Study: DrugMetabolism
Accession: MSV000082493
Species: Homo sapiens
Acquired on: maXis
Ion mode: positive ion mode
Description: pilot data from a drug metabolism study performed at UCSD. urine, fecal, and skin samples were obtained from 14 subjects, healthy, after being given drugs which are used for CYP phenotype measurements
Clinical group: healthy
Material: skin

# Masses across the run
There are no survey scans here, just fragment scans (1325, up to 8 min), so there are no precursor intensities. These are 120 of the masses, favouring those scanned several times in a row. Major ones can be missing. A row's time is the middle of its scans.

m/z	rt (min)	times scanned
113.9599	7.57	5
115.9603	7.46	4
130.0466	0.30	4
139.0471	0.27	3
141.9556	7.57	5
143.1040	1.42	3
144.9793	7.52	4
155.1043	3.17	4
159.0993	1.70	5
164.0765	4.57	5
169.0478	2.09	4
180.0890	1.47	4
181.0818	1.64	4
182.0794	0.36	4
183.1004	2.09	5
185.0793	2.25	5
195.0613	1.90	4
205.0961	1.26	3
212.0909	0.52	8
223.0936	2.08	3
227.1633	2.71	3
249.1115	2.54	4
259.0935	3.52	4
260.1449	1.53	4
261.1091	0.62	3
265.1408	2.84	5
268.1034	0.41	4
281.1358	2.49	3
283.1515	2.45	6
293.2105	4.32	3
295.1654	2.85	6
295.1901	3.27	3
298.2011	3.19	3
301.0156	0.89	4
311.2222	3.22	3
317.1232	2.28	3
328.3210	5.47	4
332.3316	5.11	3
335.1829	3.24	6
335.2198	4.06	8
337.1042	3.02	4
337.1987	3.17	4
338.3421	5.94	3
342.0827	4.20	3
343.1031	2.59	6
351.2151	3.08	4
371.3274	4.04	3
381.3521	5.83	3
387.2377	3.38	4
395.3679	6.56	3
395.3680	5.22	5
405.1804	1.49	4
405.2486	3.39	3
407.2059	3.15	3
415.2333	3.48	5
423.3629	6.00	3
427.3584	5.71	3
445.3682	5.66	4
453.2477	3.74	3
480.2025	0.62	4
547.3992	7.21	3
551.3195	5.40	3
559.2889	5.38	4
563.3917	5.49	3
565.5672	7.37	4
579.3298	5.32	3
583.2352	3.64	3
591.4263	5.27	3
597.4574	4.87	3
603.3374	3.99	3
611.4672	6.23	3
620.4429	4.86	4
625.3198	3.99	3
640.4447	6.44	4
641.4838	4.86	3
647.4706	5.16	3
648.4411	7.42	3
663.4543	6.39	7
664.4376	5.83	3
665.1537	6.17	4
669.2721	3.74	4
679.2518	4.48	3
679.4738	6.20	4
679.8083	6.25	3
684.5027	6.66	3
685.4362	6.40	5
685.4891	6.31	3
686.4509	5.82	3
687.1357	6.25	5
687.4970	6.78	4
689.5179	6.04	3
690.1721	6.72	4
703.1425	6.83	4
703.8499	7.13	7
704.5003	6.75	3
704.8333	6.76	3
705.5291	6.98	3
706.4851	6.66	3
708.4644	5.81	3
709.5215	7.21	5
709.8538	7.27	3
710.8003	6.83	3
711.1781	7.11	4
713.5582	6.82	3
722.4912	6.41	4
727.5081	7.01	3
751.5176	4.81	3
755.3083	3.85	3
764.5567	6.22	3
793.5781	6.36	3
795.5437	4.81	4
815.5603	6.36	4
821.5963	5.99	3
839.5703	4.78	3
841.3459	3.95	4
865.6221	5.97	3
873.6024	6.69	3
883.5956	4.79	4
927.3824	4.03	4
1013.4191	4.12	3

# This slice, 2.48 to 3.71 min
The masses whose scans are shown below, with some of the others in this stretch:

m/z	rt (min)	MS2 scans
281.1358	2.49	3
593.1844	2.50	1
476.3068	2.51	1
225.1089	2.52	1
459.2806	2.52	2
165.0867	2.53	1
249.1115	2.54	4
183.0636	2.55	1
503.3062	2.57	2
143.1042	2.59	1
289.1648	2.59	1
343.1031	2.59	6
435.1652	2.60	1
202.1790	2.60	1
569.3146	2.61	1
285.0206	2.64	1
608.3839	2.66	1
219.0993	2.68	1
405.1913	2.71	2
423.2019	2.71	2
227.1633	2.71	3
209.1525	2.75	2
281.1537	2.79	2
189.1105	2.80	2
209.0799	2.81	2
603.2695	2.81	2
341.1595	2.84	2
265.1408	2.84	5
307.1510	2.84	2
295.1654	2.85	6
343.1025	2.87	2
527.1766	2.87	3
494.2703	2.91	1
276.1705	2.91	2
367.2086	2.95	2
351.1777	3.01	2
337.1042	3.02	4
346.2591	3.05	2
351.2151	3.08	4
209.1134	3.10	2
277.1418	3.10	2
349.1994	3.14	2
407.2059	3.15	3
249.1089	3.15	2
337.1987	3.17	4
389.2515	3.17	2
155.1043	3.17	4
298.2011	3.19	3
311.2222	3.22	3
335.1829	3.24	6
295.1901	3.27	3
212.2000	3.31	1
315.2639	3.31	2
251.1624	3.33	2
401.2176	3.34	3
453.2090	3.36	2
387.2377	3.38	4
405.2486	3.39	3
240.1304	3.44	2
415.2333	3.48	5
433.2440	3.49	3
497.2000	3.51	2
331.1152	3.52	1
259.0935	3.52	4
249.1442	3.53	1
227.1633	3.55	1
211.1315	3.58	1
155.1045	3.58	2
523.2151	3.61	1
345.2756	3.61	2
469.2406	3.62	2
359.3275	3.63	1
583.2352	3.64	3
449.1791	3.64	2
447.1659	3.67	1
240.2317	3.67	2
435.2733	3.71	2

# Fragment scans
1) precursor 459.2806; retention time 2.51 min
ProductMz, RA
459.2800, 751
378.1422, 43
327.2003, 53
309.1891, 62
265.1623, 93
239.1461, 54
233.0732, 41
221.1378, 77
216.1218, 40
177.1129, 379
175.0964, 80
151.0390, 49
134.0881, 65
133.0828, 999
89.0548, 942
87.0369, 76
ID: Ion formula C20H43O11+; adduct and structure open. This scan alone may not settle the call. Some main peaks are unassigned, so the spectrum may be mixed.

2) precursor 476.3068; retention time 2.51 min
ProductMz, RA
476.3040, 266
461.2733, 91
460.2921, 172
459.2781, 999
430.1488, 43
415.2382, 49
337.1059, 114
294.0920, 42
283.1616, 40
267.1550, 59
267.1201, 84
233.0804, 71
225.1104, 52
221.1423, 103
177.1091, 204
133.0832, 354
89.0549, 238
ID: [M+NH4]+ of C20H42O11, probably decaethylene glycol, OCCOCCOCCOCCOCCOCCOCCOCCOCCOCCO. This scan alone may not settle the call.
Candidates for C20H42O11 [M+NH4]+, with the chance of each:
  decaethylene glycol, OCCOCCOCCOCCOCCOCCOCCOCCOCCOCCO: 0.79
  COC(COCCOCCOCCOCCOCCOCCOCCOCCO)OC: 0.03
  something else: 0.18
Peak formulas, by exact mass:
  476.3040 = C20H46NO11+ (precursor)
  459.2781 = C20H43O11+
  233.0804 = C13H13O4+
  225.1104 = C12H17O4+

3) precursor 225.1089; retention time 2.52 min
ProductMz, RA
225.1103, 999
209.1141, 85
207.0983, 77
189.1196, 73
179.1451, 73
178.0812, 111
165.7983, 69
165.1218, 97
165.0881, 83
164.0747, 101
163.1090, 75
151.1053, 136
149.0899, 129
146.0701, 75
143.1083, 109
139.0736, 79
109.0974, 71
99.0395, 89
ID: Ion formula C10H18NaO4+; adduct and structure open. Another ion of the same compound would help confirm this.

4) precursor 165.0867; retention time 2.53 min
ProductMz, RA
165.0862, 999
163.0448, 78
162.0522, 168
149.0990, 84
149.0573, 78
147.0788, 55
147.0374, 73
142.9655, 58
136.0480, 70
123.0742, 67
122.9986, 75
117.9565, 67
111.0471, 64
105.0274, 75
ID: Best ion formula, uncertain: C8H14NaO2+. Another ion of the same compound would help confirm this.

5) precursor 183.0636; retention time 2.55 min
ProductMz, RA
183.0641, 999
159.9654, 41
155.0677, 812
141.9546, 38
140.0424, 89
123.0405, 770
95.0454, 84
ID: Best ion formula, uncertain: C9H11O4+. This scan alone may not settle the call.

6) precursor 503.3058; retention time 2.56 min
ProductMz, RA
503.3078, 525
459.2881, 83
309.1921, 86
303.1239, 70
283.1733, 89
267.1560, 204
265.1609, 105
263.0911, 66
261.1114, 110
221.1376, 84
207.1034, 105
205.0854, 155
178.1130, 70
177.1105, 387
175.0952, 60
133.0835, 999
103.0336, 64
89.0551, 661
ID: C22H46O12, seen as [M+H]+; assigned to undecaethylene glycol, OCCOCCOCCOCCOCCOCCOCCOCCOCCOCCOCCO. Some main peaks are unassigned, so the spectrum may be mixed.

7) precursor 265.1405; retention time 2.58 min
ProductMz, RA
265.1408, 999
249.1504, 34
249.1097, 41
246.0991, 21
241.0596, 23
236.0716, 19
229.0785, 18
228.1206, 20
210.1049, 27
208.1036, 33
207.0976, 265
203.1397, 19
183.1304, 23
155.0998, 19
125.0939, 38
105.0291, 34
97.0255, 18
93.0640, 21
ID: Best ion formula, uncertain: C15H21O4+. This scan alone may not settle the call.

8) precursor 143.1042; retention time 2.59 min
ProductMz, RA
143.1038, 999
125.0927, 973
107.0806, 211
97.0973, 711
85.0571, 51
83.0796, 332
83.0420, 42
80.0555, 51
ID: Neutral losses: H2O to 125.0927, CH2O2 to 97.0973. No confident formula. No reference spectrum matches.

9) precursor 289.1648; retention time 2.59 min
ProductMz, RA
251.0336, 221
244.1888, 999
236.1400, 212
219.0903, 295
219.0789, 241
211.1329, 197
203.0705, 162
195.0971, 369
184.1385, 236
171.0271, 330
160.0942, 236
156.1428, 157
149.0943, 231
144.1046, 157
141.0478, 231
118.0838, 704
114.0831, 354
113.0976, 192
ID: Best ion formula, uncertain: C14H25O6+. This scan alone may not settle the call. Some main peaks are unassigned, so the spectrum may be mixed.

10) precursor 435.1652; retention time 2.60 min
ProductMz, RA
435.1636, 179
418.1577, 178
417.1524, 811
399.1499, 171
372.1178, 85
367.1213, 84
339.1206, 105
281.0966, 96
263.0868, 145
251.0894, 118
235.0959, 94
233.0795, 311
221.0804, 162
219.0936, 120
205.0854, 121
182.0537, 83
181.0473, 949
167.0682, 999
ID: Tentatively Ciwujiatone, COc1cc(C(=O)C2COC(c3cc(OC)c(O)c(OC)c3)C2CO)cc(OC)c1O (C22H26O9, [M+H]+).
Candidates for C22H26O9 [M+H]+, with the chance of each:
  Ciwujiatone, COc1cc(C(=O)C2COC(c3cc(OC)c(O)c(OC)c3)C2CO)cc(OC)c1O: 0.58
  something else: 0.42
Peak formulas, by exact mass:
  435.1636 = C22H27O9+ (precursor)
  417.1524 = C22H25O8+
  339.1206 = C20H19O5+
  251.0894 = C13H15O5+
  235.0959 = C13H15O4+
  233.0795 = C13H13O4+
  221.0804 = C12H13O4+
  205.0854 = C12H13O3+
  181.0473 = C9H9O4+
  167.0682 = C9H11O3+

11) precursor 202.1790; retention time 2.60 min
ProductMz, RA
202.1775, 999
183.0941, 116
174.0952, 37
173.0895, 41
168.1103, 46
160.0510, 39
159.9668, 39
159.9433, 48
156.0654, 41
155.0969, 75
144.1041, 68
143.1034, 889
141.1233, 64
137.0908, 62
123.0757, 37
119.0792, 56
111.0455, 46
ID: Ion formula C11H24NO2+; adduct and structure open. This scan alone may not settle the call. Some main peaks are unassigned, so the spectrum may be mixed.

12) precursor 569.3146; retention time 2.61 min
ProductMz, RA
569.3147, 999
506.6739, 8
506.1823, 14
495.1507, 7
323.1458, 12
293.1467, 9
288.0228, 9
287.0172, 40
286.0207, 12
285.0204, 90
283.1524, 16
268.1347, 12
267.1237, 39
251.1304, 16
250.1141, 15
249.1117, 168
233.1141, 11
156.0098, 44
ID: [M+Na]+ of C24H50O13, probably dodecaethylene glycol, OCCOCCOCCOCCOCCOCCOCCOCCOCCOCCOCCOCCO. Another ion of the same compound would help confirm this.
Peak formulas, by exact mass:
  569.3147 = C24H50NaO13+ (precursor)
  267.1237 = C14H19O5+
  249.1117 = C14H17O4+

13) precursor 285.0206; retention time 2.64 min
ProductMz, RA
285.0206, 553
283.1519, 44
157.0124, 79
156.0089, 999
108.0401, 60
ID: Tentatively Sulfaclozine, Nc1ccc(S(=O)(=O)Nc2cncc(Cl)n2)cc1 (C10H9ClN4O2S, [M+H]+). This scan alone may not settle the call.
Candidates for C10H9ClN4O2S [M+H]+, with the chance of each:
  Sulfaclozine, Nc1ccc(S(=O)(=O)Nc2cncc(Cl)n2)cc1: 0.52
  Sulfachloropyridazine, Nc1ccc(S(=O)(=O)Nc2ccc(Cl)nn2)cc1: 0.22
  something else: 0.26

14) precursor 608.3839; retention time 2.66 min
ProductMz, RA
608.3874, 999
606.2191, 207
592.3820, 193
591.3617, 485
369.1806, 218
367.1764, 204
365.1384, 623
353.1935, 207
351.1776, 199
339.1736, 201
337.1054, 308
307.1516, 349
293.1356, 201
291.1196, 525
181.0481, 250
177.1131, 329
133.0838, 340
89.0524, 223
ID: Ion formula C26H58NO14+; adduct and structure open. This scan alone may not settle the call.

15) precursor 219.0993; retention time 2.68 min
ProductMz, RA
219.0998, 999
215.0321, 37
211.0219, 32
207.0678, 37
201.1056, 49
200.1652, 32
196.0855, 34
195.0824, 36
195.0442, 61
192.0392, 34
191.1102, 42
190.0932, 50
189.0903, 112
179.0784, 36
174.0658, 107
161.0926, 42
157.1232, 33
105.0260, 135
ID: Ion formula C13H15O3+; adduct and structure open. This scan alone may not settle the call.

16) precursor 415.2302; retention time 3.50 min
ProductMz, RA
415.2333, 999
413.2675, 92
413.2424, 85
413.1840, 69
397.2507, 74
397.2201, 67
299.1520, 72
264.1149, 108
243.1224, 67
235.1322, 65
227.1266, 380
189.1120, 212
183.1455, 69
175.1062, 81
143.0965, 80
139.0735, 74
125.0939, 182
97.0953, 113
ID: Best ion formula, uncertain: C21H35O8+. Another ion of the same compound would help confirm this.

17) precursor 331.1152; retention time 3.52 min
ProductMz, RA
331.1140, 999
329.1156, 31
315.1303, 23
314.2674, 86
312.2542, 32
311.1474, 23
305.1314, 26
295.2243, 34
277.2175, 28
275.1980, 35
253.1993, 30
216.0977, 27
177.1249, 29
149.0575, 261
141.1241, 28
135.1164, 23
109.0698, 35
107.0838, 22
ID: Best ion formula, uncertain: C18H19O6+. This scan alone may not settle the call.

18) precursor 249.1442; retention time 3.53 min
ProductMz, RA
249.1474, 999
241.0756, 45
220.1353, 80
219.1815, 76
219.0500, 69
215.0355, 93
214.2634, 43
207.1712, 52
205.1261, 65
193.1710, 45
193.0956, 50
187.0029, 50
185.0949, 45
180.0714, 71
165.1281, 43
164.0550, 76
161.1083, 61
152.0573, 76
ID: Ion formula C13H22NaO3+; adduct and structure open. Another ion of the same compound would help confirm this.

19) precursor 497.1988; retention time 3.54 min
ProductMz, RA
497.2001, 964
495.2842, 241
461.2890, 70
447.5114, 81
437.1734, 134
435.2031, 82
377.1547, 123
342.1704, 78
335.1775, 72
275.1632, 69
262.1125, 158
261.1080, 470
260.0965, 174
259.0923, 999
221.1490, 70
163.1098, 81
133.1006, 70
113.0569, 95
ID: Best ion formula, uncertain: C22H34NaO11+. This scan alone may not settle the call.
Peak formulas, by exact mass:
  497.2001 = C22H34NaO11+ (precursor)
  437.1734 = C20H30NaO9+
  261.1080 = C13H18NaO4+
  259.0923 = C13H16NaO4+
  221.1490 = C12H22NaO2+
  133.1006 = C10H13+
  113.0569 = C4H10NaO2+

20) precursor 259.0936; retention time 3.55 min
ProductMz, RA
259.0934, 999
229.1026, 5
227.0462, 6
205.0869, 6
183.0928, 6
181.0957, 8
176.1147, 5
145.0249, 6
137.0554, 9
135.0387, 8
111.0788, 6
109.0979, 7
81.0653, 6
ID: Ion formula C13H16NaO4+; adduct and structure open. Another ion of the same compound would help confirm this.

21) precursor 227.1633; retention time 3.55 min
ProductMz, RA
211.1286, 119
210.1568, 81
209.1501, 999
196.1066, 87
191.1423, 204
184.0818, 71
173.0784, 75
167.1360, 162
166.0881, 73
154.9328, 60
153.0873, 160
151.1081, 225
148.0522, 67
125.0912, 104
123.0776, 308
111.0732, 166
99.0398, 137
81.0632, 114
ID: Ion formula C13H23O3+; adduct and structure open. This scan alone may not settle the call. Some main peaks are unassigned, so the spectrum may be mixed.

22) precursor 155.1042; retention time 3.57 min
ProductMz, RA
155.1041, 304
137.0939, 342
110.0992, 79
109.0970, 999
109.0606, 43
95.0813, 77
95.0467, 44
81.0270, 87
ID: Best ion formula, uncertain: C7H16NaO2+.
Peak formulas, by exact mass:
  155.1041 = C7H16NaO2+ (precursor)
  137.0939 = C7H14NaO+
  109.0606 = C5H10NaO+
  95.0467 = C4H8NaO+

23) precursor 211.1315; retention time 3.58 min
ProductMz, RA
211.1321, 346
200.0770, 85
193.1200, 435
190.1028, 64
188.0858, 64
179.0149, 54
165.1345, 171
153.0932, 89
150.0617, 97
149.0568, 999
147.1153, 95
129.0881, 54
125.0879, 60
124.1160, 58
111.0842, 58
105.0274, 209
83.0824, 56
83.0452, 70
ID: Ion formula C12H19O3+; adduct and structure open. This scan alone may not settle the call. Some main peaks are unassigned, so the spectrum may be mixed.

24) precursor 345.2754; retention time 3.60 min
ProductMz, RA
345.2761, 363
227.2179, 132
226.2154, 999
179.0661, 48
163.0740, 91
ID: [M+H]+ of C18H36N2O4; a weak lead is CCCCCCCCCCCC(=O)NCCN(CCO)CC(=O)O or something close to it.
Peak formulas, by exact mass:
  345.2761 = C18H37N2O4+ (precursor)
  226.2154 = C14H28NO+
  163.0740 = C10H11O2+

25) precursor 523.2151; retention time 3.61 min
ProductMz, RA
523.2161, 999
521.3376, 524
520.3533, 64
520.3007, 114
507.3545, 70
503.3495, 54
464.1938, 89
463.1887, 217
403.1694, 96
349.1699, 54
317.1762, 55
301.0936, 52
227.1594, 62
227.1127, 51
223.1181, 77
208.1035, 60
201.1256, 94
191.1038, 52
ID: Best ion formula, uncertain: C24H36NaO11+. This scan alone may not settle the call.

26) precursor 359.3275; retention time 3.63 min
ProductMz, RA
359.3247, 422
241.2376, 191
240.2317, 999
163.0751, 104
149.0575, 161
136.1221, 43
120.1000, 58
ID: [M]+ of C20H43N2O3; a weak lead is CCCCCCCCCCCC(=O)NCCC[N+](C)(C)CC(O)CO or something close to it.
Peak formulas, by exact mass:
  359.3247 = C20H43N2O3+ (precursor)
  240.2317 = C15H30NO+
  120.1000 = C5H14NO2+

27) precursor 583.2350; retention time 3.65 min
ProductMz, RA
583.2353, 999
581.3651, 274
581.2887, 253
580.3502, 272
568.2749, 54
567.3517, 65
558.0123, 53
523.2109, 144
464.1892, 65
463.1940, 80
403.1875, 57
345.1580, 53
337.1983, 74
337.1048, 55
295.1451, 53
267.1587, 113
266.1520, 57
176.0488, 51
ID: Best ion formula, uncertain: C26H40NaO13+. This scan alone may not settle the call.

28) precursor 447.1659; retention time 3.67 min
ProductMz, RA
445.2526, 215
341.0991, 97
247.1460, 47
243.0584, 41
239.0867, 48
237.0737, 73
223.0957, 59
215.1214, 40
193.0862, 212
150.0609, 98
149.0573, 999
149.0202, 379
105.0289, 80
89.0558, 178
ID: Best ion formula, uncertain: C23H27O9+. This scan alone may not settle the call. Some main peaks are unassigned, so the spectrum may be mixed.

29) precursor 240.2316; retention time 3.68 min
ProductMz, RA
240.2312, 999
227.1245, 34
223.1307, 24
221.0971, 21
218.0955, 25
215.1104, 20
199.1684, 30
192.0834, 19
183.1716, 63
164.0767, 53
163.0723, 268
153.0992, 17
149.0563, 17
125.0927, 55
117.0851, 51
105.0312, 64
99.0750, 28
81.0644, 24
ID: Best ion formula, uncertain: C15H30NO+. Possibly formed in the source.

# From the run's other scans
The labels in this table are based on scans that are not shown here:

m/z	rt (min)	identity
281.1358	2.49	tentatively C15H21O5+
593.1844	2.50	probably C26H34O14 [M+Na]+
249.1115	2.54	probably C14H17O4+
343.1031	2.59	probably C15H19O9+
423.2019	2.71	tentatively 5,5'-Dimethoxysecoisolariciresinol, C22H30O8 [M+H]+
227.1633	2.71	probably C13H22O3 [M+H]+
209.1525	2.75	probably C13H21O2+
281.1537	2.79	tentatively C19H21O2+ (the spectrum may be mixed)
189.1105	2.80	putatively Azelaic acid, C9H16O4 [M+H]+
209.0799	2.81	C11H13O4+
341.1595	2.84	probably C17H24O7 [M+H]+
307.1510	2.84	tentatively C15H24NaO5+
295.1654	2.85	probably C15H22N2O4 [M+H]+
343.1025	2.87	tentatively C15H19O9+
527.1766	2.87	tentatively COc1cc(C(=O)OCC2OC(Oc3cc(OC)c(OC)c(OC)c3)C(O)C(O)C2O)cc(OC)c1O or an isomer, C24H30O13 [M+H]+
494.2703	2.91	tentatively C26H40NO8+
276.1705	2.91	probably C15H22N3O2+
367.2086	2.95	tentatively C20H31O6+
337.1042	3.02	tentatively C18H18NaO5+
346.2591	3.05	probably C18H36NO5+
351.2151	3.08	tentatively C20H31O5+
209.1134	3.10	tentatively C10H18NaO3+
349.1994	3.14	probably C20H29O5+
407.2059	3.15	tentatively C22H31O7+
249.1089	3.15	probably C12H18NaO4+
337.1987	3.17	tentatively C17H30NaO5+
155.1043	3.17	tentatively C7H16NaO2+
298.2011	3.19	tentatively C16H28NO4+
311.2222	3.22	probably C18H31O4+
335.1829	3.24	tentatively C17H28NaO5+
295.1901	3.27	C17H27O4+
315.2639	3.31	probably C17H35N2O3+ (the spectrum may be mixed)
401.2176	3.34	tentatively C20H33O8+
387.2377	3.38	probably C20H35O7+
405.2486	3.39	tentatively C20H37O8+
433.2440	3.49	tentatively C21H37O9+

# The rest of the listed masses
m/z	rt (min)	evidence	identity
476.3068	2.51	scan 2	likely decaethylene glycol, C20H42O11 [M+NH4]+, usually a lab contaminant
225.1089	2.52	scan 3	probably C10H18NaO4+
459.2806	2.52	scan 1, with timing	probably [M+H]+ of the molecule that gives 476.3068 (likely decaethylene glycol), usually a lab contaminant
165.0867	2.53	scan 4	tentatively C8H14NaO2+
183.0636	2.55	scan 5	tentatively C9H11O4+
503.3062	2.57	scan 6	likely undecaethylene glycol, C22H46O12 [M+H]+ (the spectrum may be mixed), usually a lab contaminant
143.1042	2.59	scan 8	unknown
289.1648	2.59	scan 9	tentatively C14H25O6+ (the spectrum may be mixed)
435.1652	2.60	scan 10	tentatively Ciwujiatone, C22H26O9 [M+H]+
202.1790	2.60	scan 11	probably C11H24NO2+ (the spectrum may be mixed)
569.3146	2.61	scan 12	likely dodecaethylene glycol, C24H50O13 [M+Na]+, usually a lab contaminant
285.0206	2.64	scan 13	tentatively Sulfaclozine, C10H9ClN4O2S [M+H]+, often an added standard
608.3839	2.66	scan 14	probably C26H58NO14+
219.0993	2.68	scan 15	probably C13H15O3+
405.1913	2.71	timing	probably [M+H-H2O]+ of the molecule that gives 423.2019 (tentatively 5,5'-Dimethoxysecoisolariciresinol)
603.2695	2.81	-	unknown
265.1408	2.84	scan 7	tentatively C15H21O4+
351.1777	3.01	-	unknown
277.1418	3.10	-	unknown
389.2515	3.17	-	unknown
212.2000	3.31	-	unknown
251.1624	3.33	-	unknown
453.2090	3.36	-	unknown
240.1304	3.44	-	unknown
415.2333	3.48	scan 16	tentatively C21H35O8+
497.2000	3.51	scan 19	tentatively C22H34NaO11+
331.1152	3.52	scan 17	tentatively C18H19O6+
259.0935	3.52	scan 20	probably C13H16NaO4+
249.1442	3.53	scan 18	probably C13H22NaO3+
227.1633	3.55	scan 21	probably C13H23O3+ (the spectrum may be mixed)
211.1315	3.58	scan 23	probably C12H19O3+ (the spectrum may be mixed)
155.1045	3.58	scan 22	tentatively C7H16NaO2+
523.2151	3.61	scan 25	tentatively C24H36NaO11+
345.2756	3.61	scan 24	tentatively CCCCCCCCCCCC(=O)NCCN(CCO)CC(=O)O or an isomer, C18H36N2O4 [M+H]+, usually a lab contaminant
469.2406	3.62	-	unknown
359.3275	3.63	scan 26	tentatively CCCCCCCCCCCC(=O)NCCC[N+](C)(C)CC(O)CO or an isomer, C20H43N2O3 [M]+, usually a lab contaminant
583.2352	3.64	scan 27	tentatively C26H40NaO13+
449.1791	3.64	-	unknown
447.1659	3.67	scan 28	tentatively C23H27O9+ (the spectrum may be mixed)
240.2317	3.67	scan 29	tentatively C15H30NO+
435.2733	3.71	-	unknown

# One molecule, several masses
- At 2.51 min, 2 masses probably come from one molecule, likely decaethylene glycol (C20H42O11), usually a lab contaminant: 476.3068 [M+NH4]+ and 459.2806 [M+H]+.
- At 2.71 min, 2 masses probably come from one molecule, tentatively 5,5'-Dimethoxysecoisolariciresinol (C22H30O8): 423.2019 [M+H]+ and 405.1913 [M+H-H2O]+.